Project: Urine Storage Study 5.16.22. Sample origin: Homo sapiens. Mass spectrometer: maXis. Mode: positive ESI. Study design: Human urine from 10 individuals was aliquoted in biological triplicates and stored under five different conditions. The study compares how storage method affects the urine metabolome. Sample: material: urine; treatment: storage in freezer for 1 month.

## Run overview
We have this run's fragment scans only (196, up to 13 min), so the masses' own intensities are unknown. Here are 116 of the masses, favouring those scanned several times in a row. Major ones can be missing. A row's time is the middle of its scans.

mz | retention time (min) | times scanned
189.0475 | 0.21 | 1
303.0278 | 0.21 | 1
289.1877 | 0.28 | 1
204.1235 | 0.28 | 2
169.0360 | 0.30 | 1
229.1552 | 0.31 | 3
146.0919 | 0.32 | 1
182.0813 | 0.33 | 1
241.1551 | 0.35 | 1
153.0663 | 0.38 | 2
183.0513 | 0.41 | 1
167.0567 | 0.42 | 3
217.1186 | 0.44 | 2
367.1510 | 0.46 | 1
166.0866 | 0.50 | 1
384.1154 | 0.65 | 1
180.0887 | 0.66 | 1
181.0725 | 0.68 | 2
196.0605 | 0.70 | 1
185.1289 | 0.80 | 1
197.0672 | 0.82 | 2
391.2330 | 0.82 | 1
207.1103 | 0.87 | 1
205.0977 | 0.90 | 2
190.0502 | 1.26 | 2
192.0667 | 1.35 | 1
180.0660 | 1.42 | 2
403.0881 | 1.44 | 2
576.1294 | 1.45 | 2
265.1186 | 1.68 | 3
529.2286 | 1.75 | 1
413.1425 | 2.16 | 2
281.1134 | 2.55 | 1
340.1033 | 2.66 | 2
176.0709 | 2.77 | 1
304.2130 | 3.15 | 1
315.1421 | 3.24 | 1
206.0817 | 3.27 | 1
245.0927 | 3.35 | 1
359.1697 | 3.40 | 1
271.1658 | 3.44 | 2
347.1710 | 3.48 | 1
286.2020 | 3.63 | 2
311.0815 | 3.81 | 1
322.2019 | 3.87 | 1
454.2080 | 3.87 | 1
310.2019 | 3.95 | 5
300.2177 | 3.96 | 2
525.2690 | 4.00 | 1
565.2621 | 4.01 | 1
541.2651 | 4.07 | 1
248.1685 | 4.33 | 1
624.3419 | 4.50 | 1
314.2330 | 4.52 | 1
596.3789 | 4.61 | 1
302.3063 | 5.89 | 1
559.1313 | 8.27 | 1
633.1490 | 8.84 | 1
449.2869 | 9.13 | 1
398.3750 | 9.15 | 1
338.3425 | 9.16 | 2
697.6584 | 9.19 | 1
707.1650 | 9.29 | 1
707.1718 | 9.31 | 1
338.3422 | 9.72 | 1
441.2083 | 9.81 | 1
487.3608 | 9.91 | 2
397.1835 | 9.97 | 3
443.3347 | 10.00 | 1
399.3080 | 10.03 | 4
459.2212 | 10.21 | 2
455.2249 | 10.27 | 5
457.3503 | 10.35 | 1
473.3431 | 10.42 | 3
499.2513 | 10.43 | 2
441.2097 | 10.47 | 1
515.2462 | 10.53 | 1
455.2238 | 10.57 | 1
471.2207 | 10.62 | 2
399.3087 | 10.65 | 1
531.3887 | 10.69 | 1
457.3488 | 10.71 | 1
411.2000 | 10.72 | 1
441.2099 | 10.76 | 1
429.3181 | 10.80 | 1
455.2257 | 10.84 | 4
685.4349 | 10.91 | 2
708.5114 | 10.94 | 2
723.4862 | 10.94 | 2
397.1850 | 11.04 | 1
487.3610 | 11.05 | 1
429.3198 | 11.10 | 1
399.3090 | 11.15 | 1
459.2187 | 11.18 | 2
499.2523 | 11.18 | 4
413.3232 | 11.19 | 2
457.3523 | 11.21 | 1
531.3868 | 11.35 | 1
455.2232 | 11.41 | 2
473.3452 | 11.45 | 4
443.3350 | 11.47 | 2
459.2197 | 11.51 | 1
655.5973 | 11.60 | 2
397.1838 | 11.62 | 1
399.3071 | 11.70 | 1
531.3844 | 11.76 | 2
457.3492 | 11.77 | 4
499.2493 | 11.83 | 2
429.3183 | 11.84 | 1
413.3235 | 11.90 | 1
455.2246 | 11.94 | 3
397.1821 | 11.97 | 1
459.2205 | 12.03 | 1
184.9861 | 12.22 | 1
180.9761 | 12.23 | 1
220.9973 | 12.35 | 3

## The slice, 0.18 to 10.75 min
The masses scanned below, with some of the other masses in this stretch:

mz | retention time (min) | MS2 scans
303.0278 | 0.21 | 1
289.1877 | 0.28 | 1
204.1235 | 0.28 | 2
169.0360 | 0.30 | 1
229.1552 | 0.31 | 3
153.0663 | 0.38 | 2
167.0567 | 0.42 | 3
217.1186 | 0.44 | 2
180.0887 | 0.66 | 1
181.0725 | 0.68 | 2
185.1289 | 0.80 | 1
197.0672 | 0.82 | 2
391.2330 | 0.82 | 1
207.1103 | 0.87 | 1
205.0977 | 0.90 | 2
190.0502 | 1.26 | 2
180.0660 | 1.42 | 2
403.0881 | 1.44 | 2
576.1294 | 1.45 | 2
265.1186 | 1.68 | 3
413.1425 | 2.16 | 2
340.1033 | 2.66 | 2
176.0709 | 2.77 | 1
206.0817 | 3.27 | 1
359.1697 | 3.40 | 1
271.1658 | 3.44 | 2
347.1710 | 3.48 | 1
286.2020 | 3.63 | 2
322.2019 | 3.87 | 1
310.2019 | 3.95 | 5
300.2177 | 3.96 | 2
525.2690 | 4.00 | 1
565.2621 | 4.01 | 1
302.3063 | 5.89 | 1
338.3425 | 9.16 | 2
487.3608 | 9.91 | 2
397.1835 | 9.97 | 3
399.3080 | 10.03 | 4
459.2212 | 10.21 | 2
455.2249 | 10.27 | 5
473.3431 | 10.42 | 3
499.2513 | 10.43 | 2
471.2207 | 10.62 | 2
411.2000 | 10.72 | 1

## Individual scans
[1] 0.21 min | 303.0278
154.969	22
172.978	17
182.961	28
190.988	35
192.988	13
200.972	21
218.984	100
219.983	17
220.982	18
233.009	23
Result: Likely inorganic or metal-containing ion.

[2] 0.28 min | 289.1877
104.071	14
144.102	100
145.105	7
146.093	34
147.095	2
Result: Formula candidates: C12H25N4O4+ 0.79. The first would be C12H24N4O4 as [M+H]+. If C12H25N4O4+: peaks explained: 146.093 C5H12N3O2+, 144.102 C7H14NO2+, 104.071 C4H10NO2+.

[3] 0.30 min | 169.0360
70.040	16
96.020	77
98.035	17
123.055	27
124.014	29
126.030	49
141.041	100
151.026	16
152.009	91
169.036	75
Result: Likely Uric acid, O=c1[nH]c(=O)c2[nH]c(O)nc2[nH]1 (C5H4N4O3, [M+H]+). Likely class: Imidazopyrimidines.
Structure candidates for C5H4N4O3 [M+H]+, most likely first:
  Uric acid, O=c1[nH]c(=O)c2[nH]c(O)nc2[nH]1, p=84%
  2,4-dihydro-1H-pyrazolo[4,3-d]pyrimidine-3,5,7-trione, O=c1[nH]c(=O)c2[nH][nH]c(=O)c2[nH]1, p=4%
  not listed, p=12%
Annotated peaks:
  169.036: C5H5N4O3+ precursor
  151.026: C5H3N4O2+
  141.041: C4H5N4O2+
  126.030: C4H4N3O2+
  124.014: C4H2N3O2+
  98.035: C3H4N3O+
  96.020: C3H2N3O+

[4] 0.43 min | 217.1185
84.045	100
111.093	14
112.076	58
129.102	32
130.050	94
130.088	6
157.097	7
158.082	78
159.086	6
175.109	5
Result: Tentatively N-acetyltheanine, CCNC(=O)CCC(NC(C)=O)C(=O)O (C9H16N2O4, [M+H]+). Likely class: Carboxylic acids and derivatives.
Structure candidates for C9H16N2O4 [M+H]+, most likely first:
  N-acetyltheanine, CCNC(=O)CCC(NC(C)=O)C(=O)O, p=52%
  not listed, p=48%
Annotated peaks:
  175.109: C7H15N2O3+
  158.082: C7H12NO3+
  157.097: C7H13N2O2+
  130.088: C6H12NO2+
  130.050: C5H8NO3+
  129.102: C6H13N2O+
  112.076: C6H10NO+
  111.093: C6H11N2+
  84.045: C4H6NO+

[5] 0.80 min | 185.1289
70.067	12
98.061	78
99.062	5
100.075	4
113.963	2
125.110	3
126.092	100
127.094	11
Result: Likely N-[3-(2-oxopyrrolidin-1-yl)propyl]acetamide, CC(=O)NCCCN1CCCC1=O (C9H16N2O2, [M+H]+). Likely class: Pyrrolidines.
Structure candidates for C9H16N2O2 [M+H]+, most likely first:
  N-[3-(2-oxopyrrolidin-1-yl)propyl]acetamide, CC(=O)NCCCN1CCCC1=O, p=77%
  not listed, p=23%
Annotated peaks:
  126.092: C7H12NO+ (piece *CCCN1CCCC1=O)
  98.061: C5H8NO+

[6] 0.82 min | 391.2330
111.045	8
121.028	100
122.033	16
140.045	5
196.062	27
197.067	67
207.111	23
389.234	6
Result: Appears at about the same time as scan 5, and the two masses fit one molecule, C9H16N2O2, as [M+H]+ there and [2M+Na]+ here. So this ion is probably C18H32N4NaO4+.
Structure candidates for C9H16N2O2 [2M+Na]+, most likely first:
  3-methyl-6-(2-methylpropyl)piperazine-2,5-dione, CC(C)CC1NC(=O)C(C)NC1=O, p=8%
  3,3-dimethyl-6-propan-2-ylpiperazine-2,5-dione, CC(C)C1NC(=O)C(C)(C)NC1=O, p=5%
  3-[(2S)-Butan-2-yl]-6-methylpiperazine-2,5-dione, CCC(C)C1NC(=O)C(C)NC1=O, p=4%
  not listed, p=83%
Annotated peaks:
  207.111: C9H16N2NaO2+
  197.067: C7H9N4O3+
  196.062: C9H10NO4+
  121.028: C7H5O2+
  111.045: C6H7O2+

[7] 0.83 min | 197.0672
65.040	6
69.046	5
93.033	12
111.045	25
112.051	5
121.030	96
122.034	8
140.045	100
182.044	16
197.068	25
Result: Tentatively 1,7-dimethyluric acid, Cn1c(=O)[nH]c2[nH]c(=O)n(C)c2c1=O (C7H8N4O3, [M+H]+). Likely class: Imidazopyrimidines.
Structure candidates for C7H8N4O3 [M+H]+, most likely first:
  1,7-dimethyluric acid, Cn1c(=O)[nH]c2[nH]c(=O)n(C)c2c1=O, p=63%
  1,3-dimethyluric acid, Cn1c(=O)c2[nH]c(=O)[nH]c2n(C)c1=O, p=4%
  not listed, p=33%
Annotated peaks:
  197.068: C7H9N4O3+ precursor
  182.044: C6H6N4O3+•
  140.045: C5H6N3O2+

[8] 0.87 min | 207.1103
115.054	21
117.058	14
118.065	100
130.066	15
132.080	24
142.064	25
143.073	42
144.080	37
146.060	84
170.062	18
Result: Appears at about the same time as scan 5, and the two masses fit one molecule, C9H16N2O2, as [M+H]+ there and [M+Na]+ here. From this scan alone: No annotation.

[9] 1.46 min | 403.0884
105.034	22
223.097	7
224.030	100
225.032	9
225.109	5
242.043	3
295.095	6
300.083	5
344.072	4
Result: Formula candidates: C13H21N2NaO9P+ 0.23.

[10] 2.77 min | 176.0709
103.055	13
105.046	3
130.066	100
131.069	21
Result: Likely Indole-3-acetic acid, O=C(O)Cc1c[nH]c2ccccc12 (C10H9NO2, [M+H]+). Likely class: Indoles and derivatives.
Structure candidates for C10H9NO2 [M+H]+, most likely first:
  Indole-3-acetic acid, O=C(O)Cc1c[nH]c2ccccc12, p=71%
  not listed, p=29%
Annotated peaks:
  130.066: C9H8N+ indolylmethyl (quinolinium)
  103.055: C8H7+

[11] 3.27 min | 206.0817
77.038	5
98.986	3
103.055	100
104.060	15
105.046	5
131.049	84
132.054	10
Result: Ion formula probably C11H12NO3+. The call may need more than this one scan.
Annotated peaks:
  131.049: C9H7O+
  103.055: C8H7+
  77.038: C6H5+

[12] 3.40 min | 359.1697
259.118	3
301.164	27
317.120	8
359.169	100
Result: Likely formula C15H28O8 ([M+Na]+, ion C15H28NaO8+).
Structure candidates for C15H28O8 [M+Na]+, most likely first:
  C=CCOCCOCCOCCOCCOCCOCC(=O)O, p=45%
  not listed, p=55%
Annotated peaks:
  359.169: C15H28NaO8+ precursor
  301.164: C13H26NaO6+
  259.118: C12H19O6+

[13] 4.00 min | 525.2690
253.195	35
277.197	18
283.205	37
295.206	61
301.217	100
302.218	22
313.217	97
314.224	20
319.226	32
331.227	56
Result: Likely formula C27H40O10 ([M+H]+, ion C27H41O10+).
Structure candidates for C27H40O10 [M+H]+, most likely first:
  CC12CC(=O)C3C(CCC4CC(O)CCC43C)C1CCC2C(=O)COC1OC(C(=O)O)C(O)C(O)C1O, p=8%
  CC12CC(=O)C3C(CCC4CC(OC5OC(C(=O)O)C(O)C(O)C5O)CCC43C)C1CCC2C(=O)CO, p=7%
  CC12CCC(=O)CC1CCC1C2CCC2(C)C1CCC2(O)C(=O)COC1OC(C(=O)O)C(O)C(O)C1O (in silico), p=3%
  not listed, p=82%
Annotated peaks:
  331.227: C21H31O3+
  314.224: C21H30O2+•
  313.217: C21H29O2+
  301.217: C20H29O2+
  295.206: C21H27O+
  277.197: C21H25+
  253.195: C19H25+

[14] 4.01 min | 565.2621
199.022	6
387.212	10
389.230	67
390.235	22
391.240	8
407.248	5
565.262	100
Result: Ion formula probably C27H42NaO11+. This scan alone may not settle the call.
Structure candidates for C27H42O11 [M+Na]+, most likely first:
  Cortolone-3-glucuronide, CC12CC(OC3OC(C(=O)O)C(O)C(O)C3O)CCC1CCC1C2C(=O)CC2(C)C1CCC2(O)C(O)CO, p=29%
  CC12CCC(O)CC1CCC1C2C(O)CC2(C)C1CCC2(O)C(=O)COC1OC(C(=O)O)C(O)C(O)C1O, p=4%
  CC12CCC(OC3OC(C(=O)O)C(O)C(O)C3O)CC1CCC1C2C(O)CC2(C)C1CCC2(O)C(=O)CO, p=3%
  not listed, p=64%
Annotated peaks:
  565.262: C27H42NaO11+ precursor
  389.230: C21H34NaO5+
  199.022: C6H8NaO6+

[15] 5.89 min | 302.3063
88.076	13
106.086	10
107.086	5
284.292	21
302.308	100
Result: Ion formula C18H40NO2+; adduct and structure open.
Annotated peaks:
  302.308: C18H40NO2+ precursor
  107.086: C8H11+

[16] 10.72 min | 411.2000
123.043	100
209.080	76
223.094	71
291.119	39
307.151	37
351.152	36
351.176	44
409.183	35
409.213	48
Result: Ion formula probably C19H32NaO8+. The call may need more than this one scan.

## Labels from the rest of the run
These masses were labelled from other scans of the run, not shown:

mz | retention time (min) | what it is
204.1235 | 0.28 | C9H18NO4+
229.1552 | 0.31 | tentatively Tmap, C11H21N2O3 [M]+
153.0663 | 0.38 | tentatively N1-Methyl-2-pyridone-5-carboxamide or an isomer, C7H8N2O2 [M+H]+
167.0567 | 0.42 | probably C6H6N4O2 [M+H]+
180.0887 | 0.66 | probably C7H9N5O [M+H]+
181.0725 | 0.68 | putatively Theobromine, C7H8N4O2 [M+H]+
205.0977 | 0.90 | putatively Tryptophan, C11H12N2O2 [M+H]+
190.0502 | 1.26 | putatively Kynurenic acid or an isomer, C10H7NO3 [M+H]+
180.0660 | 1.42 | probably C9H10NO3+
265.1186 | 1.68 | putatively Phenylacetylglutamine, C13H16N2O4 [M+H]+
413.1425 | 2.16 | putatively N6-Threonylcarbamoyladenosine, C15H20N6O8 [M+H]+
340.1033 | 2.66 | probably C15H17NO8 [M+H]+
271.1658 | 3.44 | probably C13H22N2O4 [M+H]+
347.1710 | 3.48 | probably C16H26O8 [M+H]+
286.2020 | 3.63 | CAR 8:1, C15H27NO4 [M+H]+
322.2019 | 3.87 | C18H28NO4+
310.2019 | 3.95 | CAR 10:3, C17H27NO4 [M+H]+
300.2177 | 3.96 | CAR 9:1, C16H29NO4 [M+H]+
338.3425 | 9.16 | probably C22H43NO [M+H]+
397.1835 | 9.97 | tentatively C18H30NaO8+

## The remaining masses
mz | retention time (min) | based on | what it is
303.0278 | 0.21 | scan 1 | probably an inorganic or metal-containing ion
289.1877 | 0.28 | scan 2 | unlabelled
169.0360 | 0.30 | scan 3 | likely Uric acid, C5H4N4O3 [M+H]+
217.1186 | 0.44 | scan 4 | tentatively N-acetyltheanine, C9H16N2O4 [M+H]+
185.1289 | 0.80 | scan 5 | likely N-[3-(2-oxopyrrolidin-1-yl)propyl]acetamide, C9H16N2O2 [M+H]+
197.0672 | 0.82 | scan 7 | tentatively 1,7-dimethyluric acid, C7H8N4O3 [M+H]+
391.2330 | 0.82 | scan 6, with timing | probably [2M+Na]+ of the molecule that gives 185.1289 (likely N-[3-(2-oxopyrrolidin-1-yl)propyl]acetamide)
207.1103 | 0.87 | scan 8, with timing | probably [M+Na]+ of the molecule that gives 185.1289 (likely N-[3-(2-oxopyrrolidin-1-yl)propyl]acetamide)
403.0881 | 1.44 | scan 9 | unlabelled
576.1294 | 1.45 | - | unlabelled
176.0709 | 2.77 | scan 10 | likely Indole-3-acetic acid, C10H9NO2 [M+H]+
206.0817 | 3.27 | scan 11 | tentatively C11H12NO3+
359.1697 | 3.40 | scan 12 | probably C15H28O8 [M+Na]+
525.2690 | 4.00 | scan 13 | probably C27H40O10 [M+H]+
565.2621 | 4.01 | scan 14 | tentatively C27H42NaO11+
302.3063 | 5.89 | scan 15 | C18H40NO2+
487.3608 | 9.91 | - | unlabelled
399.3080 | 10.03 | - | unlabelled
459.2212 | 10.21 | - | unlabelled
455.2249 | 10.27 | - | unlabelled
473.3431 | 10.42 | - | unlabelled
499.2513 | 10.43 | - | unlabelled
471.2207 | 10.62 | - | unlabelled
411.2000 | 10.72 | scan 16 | tentatively C19H32NaO8+

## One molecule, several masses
- At 0.80 min, 3 masses probably come from one molecule, likely N-[3-(2-oxopyrrolidin-1-yl)propyl]acetamide (C9H16N2O2): 185.1289 [M+H]+, 207.1103 [M+Na]+ and 391.2330 [2M+Na]+.